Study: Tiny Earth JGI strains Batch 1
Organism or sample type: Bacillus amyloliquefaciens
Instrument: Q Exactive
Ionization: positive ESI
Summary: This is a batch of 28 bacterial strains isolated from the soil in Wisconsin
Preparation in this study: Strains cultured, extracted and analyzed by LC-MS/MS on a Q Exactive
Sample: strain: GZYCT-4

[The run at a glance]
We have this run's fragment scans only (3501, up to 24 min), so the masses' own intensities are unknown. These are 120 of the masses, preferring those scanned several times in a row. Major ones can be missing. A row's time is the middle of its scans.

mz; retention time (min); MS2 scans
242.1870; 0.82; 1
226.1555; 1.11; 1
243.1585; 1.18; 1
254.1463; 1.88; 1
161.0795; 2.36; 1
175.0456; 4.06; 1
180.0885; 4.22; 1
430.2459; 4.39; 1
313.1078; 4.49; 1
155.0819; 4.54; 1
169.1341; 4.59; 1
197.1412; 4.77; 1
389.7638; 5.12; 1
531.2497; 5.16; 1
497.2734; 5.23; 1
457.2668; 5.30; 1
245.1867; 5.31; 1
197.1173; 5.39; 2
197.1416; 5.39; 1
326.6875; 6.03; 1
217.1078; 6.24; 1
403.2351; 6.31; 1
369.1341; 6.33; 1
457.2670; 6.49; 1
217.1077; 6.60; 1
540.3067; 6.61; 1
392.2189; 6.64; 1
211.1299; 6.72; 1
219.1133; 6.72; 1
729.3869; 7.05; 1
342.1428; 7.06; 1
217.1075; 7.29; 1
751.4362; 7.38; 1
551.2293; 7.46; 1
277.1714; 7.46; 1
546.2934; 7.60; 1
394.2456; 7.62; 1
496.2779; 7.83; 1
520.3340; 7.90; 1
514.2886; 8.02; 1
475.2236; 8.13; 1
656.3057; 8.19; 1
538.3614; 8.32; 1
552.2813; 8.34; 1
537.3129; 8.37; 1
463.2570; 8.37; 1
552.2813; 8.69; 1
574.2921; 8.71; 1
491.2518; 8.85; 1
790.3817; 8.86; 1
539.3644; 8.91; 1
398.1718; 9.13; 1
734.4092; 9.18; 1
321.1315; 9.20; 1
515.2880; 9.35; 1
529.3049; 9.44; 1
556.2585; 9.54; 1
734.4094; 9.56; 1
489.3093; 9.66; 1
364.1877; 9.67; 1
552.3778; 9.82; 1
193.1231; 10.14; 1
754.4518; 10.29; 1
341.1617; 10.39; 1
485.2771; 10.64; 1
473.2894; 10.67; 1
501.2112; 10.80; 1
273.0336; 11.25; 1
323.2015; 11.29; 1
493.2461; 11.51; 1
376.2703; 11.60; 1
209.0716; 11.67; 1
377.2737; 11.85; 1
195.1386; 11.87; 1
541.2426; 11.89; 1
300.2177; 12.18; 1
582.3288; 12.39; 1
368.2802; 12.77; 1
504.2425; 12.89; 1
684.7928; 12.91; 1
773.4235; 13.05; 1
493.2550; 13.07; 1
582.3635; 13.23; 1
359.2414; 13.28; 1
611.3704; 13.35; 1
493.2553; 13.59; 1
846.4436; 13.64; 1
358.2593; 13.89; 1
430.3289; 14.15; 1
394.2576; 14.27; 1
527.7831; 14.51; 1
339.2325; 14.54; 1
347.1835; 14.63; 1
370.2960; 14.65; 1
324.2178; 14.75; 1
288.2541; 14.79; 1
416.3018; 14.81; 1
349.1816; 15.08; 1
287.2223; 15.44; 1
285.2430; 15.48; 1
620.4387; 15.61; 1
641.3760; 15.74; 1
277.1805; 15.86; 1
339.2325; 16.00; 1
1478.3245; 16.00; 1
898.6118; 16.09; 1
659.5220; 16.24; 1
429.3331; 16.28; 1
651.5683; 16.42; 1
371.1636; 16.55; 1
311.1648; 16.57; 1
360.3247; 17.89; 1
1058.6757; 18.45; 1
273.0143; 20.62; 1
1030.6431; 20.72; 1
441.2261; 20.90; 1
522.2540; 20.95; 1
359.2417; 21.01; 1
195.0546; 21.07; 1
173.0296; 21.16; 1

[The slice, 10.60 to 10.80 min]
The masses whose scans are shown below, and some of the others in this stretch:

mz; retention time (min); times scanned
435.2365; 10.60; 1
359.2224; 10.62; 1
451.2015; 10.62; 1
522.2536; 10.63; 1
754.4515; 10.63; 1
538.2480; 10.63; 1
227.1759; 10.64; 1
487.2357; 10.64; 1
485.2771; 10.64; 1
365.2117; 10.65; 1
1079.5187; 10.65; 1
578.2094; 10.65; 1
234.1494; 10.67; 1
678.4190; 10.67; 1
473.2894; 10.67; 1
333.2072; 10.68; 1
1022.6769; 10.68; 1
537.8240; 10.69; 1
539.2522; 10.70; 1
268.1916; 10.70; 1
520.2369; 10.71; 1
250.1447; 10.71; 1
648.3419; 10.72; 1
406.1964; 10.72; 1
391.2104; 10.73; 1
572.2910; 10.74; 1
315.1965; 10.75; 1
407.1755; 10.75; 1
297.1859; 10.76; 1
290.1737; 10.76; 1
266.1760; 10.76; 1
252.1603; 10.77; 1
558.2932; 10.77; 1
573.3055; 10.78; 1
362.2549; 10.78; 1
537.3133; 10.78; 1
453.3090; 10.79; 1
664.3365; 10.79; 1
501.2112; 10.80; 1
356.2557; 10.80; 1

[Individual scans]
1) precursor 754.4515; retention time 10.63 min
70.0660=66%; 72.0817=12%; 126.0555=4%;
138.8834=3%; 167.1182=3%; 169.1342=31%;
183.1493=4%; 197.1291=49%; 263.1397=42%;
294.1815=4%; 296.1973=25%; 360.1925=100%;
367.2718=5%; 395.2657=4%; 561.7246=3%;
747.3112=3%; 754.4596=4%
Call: Likely formula C39H59N7O8 ([M+H]+, ion C39H60N7O8+). Class: Polypeptides.
Candidates for C39H59N7O8 [M+H]+, with the chance of each: CC(C)C(NC(=O)C1CCCN1)C(=O)NC(C(=O)NC(C(=O)N1CCCC1C(=O)N1CCCC1C(=O)NC(Cc1ccccc1)C(=O)O)C(C)C)C(C)C (in silico), p=0.08; CC(C)C(N)C(=O)N1CCCC1C(=O)NC(C(=O)NC(C(=O)N1CCCC1C(=O)N1CCCC1C(=O)NC(Cc1ccccc1)C(=O)O)C(C)C)C(C)C (in silico), p=0.04; not listed, p=0.88
Fragment ions: 70.0660: C4H8N+; 72.0817: C4H10N+; 169.1342: C9H17N2O+; 197.1291: C10H17N2O2+; 263.1397: C14H19N2O3+; 296.1973: C15H26N3O3+; 360.1925: C19H26N3O4+; 367.2718: C19H35N4O3+; 754.4596: C39H60N7O8+ precursor

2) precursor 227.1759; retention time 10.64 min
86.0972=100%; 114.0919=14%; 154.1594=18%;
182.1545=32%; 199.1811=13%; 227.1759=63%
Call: The ion is C12H23N2O2+. Class: Carboxylic acids and derivatives. Possibly formed in the source.
Fragment ions: 86.0972: C5H12N+; 114.0919: C6H12NO+; 154.1594: C10H20N+; 182.1545: C11H20NO+; 199.1811: C11H23N2O+; 227.1759: C12H23N2O2+ precursor

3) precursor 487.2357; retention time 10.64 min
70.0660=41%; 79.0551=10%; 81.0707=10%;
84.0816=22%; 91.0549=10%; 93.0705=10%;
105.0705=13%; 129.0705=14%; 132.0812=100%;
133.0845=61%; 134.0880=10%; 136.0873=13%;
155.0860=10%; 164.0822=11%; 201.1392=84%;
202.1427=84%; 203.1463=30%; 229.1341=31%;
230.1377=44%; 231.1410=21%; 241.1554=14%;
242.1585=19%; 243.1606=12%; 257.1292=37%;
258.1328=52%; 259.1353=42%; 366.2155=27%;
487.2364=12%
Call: Low-mass fragments fit 164.0822 C8H10N3O+, 155.0860 C12H11+, 136.0873 C7H10N3+, 132.0812 C9H10N+, 129.0705 C10H9+, 105.0705 C8H9+, 93.0705 C7H9+, 91.0549 C7H7+, 81.0707 C6H9+. No formula scored well. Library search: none.

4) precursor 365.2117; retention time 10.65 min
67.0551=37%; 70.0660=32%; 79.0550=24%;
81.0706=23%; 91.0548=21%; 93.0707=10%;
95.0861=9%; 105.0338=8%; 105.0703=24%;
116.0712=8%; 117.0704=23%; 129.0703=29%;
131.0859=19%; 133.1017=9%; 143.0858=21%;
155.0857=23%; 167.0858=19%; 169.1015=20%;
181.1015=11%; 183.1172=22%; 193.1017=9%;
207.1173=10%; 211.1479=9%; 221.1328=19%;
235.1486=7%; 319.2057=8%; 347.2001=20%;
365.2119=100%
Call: Precursor loses CH2O2 to 319.2057. Low-mass fragments fit 169.1015 C13H13+, 155.0857 C12H11+, 143.0858 C11H11+, 133.1017 C10H13+, 131.0859 C10H11+, 129.0703 C10H9+, 117.0704 C9H9+, 116.0712 C5H10NO2+, 105.0703 C8H9+, 95.0861 C7H11+, 93.0707 C7H9+, 91.0548 C7H7+, 81.0706 C6H9+, 79.0550 C6H7+. No formula scored well. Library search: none.

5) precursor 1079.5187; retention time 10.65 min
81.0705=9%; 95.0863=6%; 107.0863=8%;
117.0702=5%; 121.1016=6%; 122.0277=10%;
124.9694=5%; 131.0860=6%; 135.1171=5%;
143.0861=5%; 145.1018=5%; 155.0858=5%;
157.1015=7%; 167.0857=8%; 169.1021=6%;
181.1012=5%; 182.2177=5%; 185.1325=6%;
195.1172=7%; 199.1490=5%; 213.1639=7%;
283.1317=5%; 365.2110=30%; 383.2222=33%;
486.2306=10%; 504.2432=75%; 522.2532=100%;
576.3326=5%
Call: Low-mass fragments fit 169.1021 C13H13+, 157.1015 C12H13+, 155.0858 C12H11+, 145.1018 C11H13+, 143.0861 C11H11+, 131.0860 C10H11+, 121.1016 C9H13+, 117.0702 C9H9+, 107.0863 C8H11+, 95.0863 C7H11+, 81.0705 C6H9+. No formula scored well. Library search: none.

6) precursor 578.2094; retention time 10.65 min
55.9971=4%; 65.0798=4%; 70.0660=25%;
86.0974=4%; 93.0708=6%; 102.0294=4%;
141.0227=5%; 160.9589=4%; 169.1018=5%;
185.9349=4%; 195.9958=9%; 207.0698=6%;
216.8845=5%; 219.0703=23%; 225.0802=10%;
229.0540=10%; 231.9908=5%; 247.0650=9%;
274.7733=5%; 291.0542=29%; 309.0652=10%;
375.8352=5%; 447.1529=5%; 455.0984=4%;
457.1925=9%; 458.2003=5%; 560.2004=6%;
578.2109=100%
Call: Precursor loses H2O to 560.2004. Low-mass fragments fit 169.1018 C13H13+. No formula scored well. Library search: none.

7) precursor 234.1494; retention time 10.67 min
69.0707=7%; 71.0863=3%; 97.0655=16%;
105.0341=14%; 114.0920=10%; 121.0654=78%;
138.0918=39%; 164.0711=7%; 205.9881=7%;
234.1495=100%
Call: The ion is C14H20NO2+. Class: Phenols.
Fragment ions: 69.0707: C5H9+; 97.0655: C6H9O+; 105.0341: C7H5O+; 114.0920: C6H12NO+; 121.0654: C8H9O+; 138.0918: C8H12NO+; 164.0711: C9H10NO2+; 234.1495: C14H20NO2+ precursor

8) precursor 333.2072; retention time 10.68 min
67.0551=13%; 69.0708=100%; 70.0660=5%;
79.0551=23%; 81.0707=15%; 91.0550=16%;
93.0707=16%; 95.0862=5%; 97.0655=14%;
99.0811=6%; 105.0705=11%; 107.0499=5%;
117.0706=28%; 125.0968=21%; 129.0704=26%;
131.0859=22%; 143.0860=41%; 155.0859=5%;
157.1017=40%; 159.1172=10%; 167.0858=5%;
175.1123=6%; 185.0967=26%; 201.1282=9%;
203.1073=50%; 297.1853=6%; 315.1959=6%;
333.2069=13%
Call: The ion is C20H29O4+.
Fragment ions: 67.0551: C5H7+; 69.0708: C5H9+; 79.0551: C6H7+; 81.0707: C6H9+; 91.0550: C7H7+; 93.0707: C7H9+; 95.0862: C7H11+; 97.0655: C6H9O+; 99.0811: C6H11O+; 105.0705: C8H9+; 107.0499: C7H7O+; 117.0706: C9H9+; 125.0968: C8H13O+; 129.0704: C10H9+; 131.0859: C10H11+; 143.0860: C11H11+; 155.0859: C12H11+; 157.1017: C12H13+; 159.1172: C12H15+; 167.0858: C13H11+; 175.1123: C12H15O+; 185.0967: C13H13O+; 201.1282: C14H17O+; 203.1073: C13H15O2+; 297.1853: C20H25O2+; 315.1959: C20H27O3+; 333.2069: C20H29O4+ precursor

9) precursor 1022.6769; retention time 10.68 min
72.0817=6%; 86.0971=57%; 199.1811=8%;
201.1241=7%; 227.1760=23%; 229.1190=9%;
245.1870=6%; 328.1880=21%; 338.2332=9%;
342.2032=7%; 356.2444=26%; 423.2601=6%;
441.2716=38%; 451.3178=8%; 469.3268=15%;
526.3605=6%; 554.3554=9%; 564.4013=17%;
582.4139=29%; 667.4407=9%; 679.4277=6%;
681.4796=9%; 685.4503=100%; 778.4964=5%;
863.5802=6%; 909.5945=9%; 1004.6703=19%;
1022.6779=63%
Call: C52H91N7O13, [M+H]+: Surfactin B or an isomer (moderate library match). CC(C)CCCCCCCCC1CC(=O)NC(CCC(=O)O)C(=O)NC(CC(C)C)C(=O)NC(CC(C)C)C(=O)NC(C(C)C)C(=O)NC(CC(=O)O)C(=O)NC(CC(C)C)C(=O)NC(CC(C)C)C(=O)O1 Chain isomers are possible. (Organic acids and derivatives / Peptidomimetics).
Fragment ions: 86.0971: C5H12N+; 227.1760: C12H23N2O2+; 229.1190: C10H17N2O4+; 245.1870: C12H25N2O3+; 328.1880: C15H26N3O5+; 338.2332: C19H32NO4+; 342.2032: C16H28N3O5+; 356.2444: C19H34NO5+; 423.2601: C20H39O9+; 451.3178: C25H43N2O5+; 778.4964: C35H68N7O12+; 909.5945: C46H81N6O12+; 1022.6779: C52H92N7O13+ precursor

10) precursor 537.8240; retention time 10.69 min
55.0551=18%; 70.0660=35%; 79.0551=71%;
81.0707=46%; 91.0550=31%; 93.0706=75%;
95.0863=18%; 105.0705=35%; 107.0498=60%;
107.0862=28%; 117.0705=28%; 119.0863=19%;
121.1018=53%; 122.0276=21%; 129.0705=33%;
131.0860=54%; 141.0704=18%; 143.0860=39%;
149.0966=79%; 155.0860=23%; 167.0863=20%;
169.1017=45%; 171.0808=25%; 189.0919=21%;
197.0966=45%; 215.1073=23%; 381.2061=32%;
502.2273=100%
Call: Low-mass fragments fit 169.1017 C13H13+, 155.0860 C12H11+, 149.0966 C10H13O+, 143.0860 C11H11+, 141.0704 C11H9+, 131.0860 C10H11+, 129.0705 C10H9+, 121.1018 C9H13+, 119.0863 C9H11+, 117.0705 C9H9+, 107.0862 C8H11+, 107.0498 C7H7O+, 105.0705 C8H9+, 95.0863 C7H11+, 93.0706 C7H9+, 91.0550 C7H7+. No formula scored well. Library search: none.

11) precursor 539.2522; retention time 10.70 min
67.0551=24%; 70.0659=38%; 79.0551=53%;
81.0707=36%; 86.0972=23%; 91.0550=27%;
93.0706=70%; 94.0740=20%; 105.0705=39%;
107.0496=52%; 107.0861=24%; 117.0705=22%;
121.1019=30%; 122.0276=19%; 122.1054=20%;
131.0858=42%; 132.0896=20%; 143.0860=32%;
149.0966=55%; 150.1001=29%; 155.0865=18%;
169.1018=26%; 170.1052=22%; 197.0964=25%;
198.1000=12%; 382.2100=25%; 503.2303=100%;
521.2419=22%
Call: Likely formula C27H39NO8S ([M+H]+, ion C27H40NO8S+). The selected precursor is its M+1 isotope peak.

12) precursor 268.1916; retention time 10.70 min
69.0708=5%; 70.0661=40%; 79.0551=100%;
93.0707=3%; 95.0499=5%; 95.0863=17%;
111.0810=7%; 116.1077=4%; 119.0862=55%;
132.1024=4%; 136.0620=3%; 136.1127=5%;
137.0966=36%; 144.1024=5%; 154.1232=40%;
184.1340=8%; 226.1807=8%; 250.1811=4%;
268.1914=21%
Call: The ion is C15H26NO3+.
Fragment ions: 69.0708: C5H9+; 70.0661: C4H8N+; 79.0551: C6H7+; 95.0499: C6H7O+; 95.0863: C7H11+; 111.0810: C7H11O+; 119.0862: C9H11+; 132.1024: C6H14NO2+; 136.1127: C9H14N+; 137.0966: C9H13O+; 144.1024: C7H14NO2+; 154.1232: C9H16NO+; 184.1340: C10H18NO2+; 226.1807: C13H24NO2+; 250.1811: C15H24NO2+; 268.1914: C15H26NO3+ precursor

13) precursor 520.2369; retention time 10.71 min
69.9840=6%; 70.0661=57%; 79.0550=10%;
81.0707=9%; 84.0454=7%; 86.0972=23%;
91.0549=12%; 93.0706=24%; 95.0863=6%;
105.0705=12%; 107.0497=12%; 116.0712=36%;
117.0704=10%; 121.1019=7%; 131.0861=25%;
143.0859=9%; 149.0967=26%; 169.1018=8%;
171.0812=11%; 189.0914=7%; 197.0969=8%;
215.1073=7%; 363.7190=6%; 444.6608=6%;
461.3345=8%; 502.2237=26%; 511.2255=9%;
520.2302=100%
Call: Low-mass fragments fit 169.1018 C13H13+, 149.0967 C10H13O+, 143.0859 C11H11+, 131.0861 C10H11+, 121.1019 C9H13+, 117.0704 C9H9+, 116.0712 C5H10NO2+, 107.0497 C7H7O+, 105.0705 C8H9+, 95.0863 C7H11+, 93.0706 C7H9+, 91.0549 C7H7+, 86.0972 C5H12N+, 81.0707 C6H9+, 79.0550 C6H7+. No formula scored well. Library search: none.

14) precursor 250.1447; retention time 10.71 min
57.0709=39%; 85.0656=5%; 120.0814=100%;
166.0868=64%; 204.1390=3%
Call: The ion is C14H20NO3+.
Fragment ions: 57.0709: C4H9+; 85.0656: C5H9O+; 120.0814: C8H10N+; 166.0868: C9H12NO2+

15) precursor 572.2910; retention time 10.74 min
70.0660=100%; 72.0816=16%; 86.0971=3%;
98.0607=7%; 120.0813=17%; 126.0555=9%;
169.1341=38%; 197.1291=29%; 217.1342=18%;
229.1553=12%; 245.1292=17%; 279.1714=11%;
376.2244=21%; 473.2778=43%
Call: Ion formula probably C29H42N5O5S+.
Fragment ions: 70.0660: C4H8N+; 72.0816: C4H10N+; 98.0607: C5H8NO+; 120.0813: C8H10N+; 126.0555: C6H8NO2+; 169.1341: C9H17N2O+; 197.1291: C10H17N2O2+; 217.1342: C13H17N2O+; 229.1553: C11H21N2O3+; 245.1292: C14H17N2O2+; 279.1714: C15H23N2O3+; 376.2244: C20H30N3O4+; 473.2778: C25H37N4O5+

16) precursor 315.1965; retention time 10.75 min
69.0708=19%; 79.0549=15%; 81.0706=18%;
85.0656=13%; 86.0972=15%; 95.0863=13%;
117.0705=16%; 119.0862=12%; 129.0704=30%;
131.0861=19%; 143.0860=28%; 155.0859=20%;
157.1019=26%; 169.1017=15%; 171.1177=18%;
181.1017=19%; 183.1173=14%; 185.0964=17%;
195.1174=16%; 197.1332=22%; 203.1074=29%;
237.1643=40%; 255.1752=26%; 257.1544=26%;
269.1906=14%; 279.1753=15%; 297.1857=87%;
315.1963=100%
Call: Formula only (level 4): ion C20H27O3+; adduct uncertain.
Fragment ions: 69.0708: C5H9+; 79.0549: C6H7+; 81.0706: C6H9+; 85.0656: C5H9O+; 95.0863: C7H11+; 117.0705: C9H9+; 119.0862: C9H11+; 129.0704: C10H9+; 131.0861: C10H11+; 143.0860: C11H11+; 155.0859: C12H11+; 157.1019: C12H13+; 169.1017: C13H13+; 171.1177: C13H15+; 181.1017: C14H13+; 183.1173: C14H15+; 185.0964: C13H13O+; 195.1174: C15H15+; 197.1332: C15H17+; 203.1074: C13H15O2+; 237.1643: C18H21+; 255.1752: C18H23O+; 257.1544: C17H21O2+; 269.1906: C19H25O+; 279.1753: C20H23O+; 297.1857: C20H25O2+; 315.1963: C20H27O3+ precursor

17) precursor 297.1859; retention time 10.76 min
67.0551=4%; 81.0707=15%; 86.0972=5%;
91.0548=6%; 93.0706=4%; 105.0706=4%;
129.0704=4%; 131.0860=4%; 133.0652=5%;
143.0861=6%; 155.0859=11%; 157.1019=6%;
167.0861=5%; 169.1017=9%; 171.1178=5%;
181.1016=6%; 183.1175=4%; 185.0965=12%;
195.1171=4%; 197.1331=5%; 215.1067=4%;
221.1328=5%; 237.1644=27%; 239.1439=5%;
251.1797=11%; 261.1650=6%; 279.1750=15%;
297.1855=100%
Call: Precursor ion composition C20H25O2+; no structure assigned.
Fragment ions: 67.0551: C5H7+; 81.0707: C6H9+; 91.0548: C7H7+; 93.0706: C7H9+; 105.0706: C8H9+; 129.0704: C10H9+; 131.0860: C10H11+; 133.0652: C9H9O+; 143.0861: C11H11+; 155.0859: C12H11+; 157.1019: C12H13+; 167.0861: C13H11+; 169.1017: C13H13+; 171.1178: C13H15+; 181.1016: C14H13+; 183.1175: C14H15+; 185.0965: C13H13O+; 195.1171: C15H15+; 197.1331: C15H17+; 215.1067: C14H15O2+; 221.1328: C17H17+; 237.1644: C18H21+; 239.1439: C17H19O+; 251.1797: C19H23+; 261.1650: C20H21+; 279.1750: C20H23O+; 297.1855: C20H25O2+ precursor

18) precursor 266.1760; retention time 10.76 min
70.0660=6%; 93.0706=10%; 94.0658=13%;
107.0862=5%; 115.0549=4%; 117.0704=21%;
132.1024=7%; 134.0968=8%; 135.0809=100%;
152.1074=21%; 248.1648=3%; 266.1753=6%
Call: The ion is C15H24NO3+.
Fragment ions: 70.0660: C4H8N+; 93.0706: C7H9+; 94.0658: C6H8N+; 107.0862: C8H11+; 117.0704: C9H9+; 132.1024: C6H14NO2+; 134.0968: C9H12N+; 135.0809: C9H11O+; 152.1074: C9H14NO+; 266.1753: C15H24NO3+ precursor

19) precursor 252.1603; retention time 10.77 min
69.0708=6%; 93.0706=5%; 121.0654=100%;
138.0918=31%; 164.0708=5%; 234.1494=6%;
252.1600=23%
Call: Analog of 3-hydroxypentanoyl tyramine (CCC(O)CC(=O)NCCc1ccc(O)cc1); mass difference +14.0157, +CH2. Formula C14H21NO3, [M+H]+. Reads as one more CH2 (methylated form or homolog).
Fragment ions: 69.0708: C5H9+; 93.0706: C7H9+; 121.0654: C8H9O+; 138.0918: C8H12NO+; 164.0708: C9H10NO2+; 234.1494: C14H20NO2+; 252.1600: C14H22NO3+ precursor

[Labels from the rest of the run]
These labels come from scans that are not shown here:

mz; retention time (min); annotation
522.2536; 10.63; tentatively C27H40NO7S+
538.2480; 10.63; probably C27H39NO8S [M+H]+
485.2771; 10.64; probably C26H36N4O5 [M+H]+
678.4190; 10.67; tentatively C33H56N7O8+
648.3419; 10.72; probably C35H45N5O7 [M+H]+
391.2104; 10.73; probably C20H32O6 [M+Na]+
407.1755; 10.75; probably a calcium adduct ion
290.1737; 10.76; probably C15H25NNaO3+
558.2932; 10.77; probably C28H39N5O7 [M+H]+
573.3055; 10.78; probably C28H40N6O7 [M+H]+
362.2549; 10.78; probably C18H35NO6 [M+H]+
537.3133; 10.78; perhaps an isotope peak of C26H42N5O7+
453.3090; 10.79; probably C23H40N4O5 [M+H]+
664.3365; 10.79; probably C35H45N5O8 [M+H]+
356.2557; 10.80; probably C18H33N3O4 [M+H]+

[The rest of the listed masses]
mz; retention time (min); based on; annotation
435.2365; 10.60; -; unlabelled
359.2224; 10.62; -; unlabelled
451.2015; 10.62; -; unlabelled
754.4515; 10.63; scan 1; probably C39H59N7O8 [M+H]+
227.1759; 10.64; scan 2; C12H23N2O2+
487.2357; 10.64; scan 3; unlabelled
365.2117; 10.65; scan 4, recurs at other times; unlabelled (perhaps background, or a peak's tail)
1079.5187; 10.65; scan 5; unlabelled
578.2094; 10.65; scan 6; unlabelled
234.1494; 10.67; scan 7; C14H20NO2+
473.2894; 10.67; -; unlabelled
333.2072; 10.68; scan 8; C20H29O4+
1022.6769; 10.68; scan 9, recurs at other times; tentatively Surfactin B or an isomer, C52H91N7O13 [M+H]+ (perhaps background, or a peak's tail)
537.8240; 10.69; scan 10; unlabelled
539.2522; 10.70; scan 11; perhaps an isotope peak of C27H40NO8S+
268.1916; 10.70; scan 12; C15H26NO3+
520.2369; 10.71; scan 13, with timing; probably [M+H-H2O]+ of the molecule that gives 538.2480 (C27H39NO8S)
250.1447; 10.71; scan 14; C14H20NO3+
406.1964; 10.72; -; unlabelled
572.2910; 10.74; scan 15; tentatively C29H42N5O5S+
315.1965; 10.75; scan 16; C20H27O3+
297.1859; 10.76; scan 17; C20H25O2+
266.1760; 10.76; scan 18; C15H24NO3+
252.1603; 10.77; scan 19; probably C14H21NO3 [M+H]+
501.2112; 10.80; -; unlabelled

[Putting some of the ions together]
- At 10.63 min, 2 masses probably come from one molecule, C27H39NO8S: 538.2480 [M+H]+ and 520.2369 [M+H-H2O]+.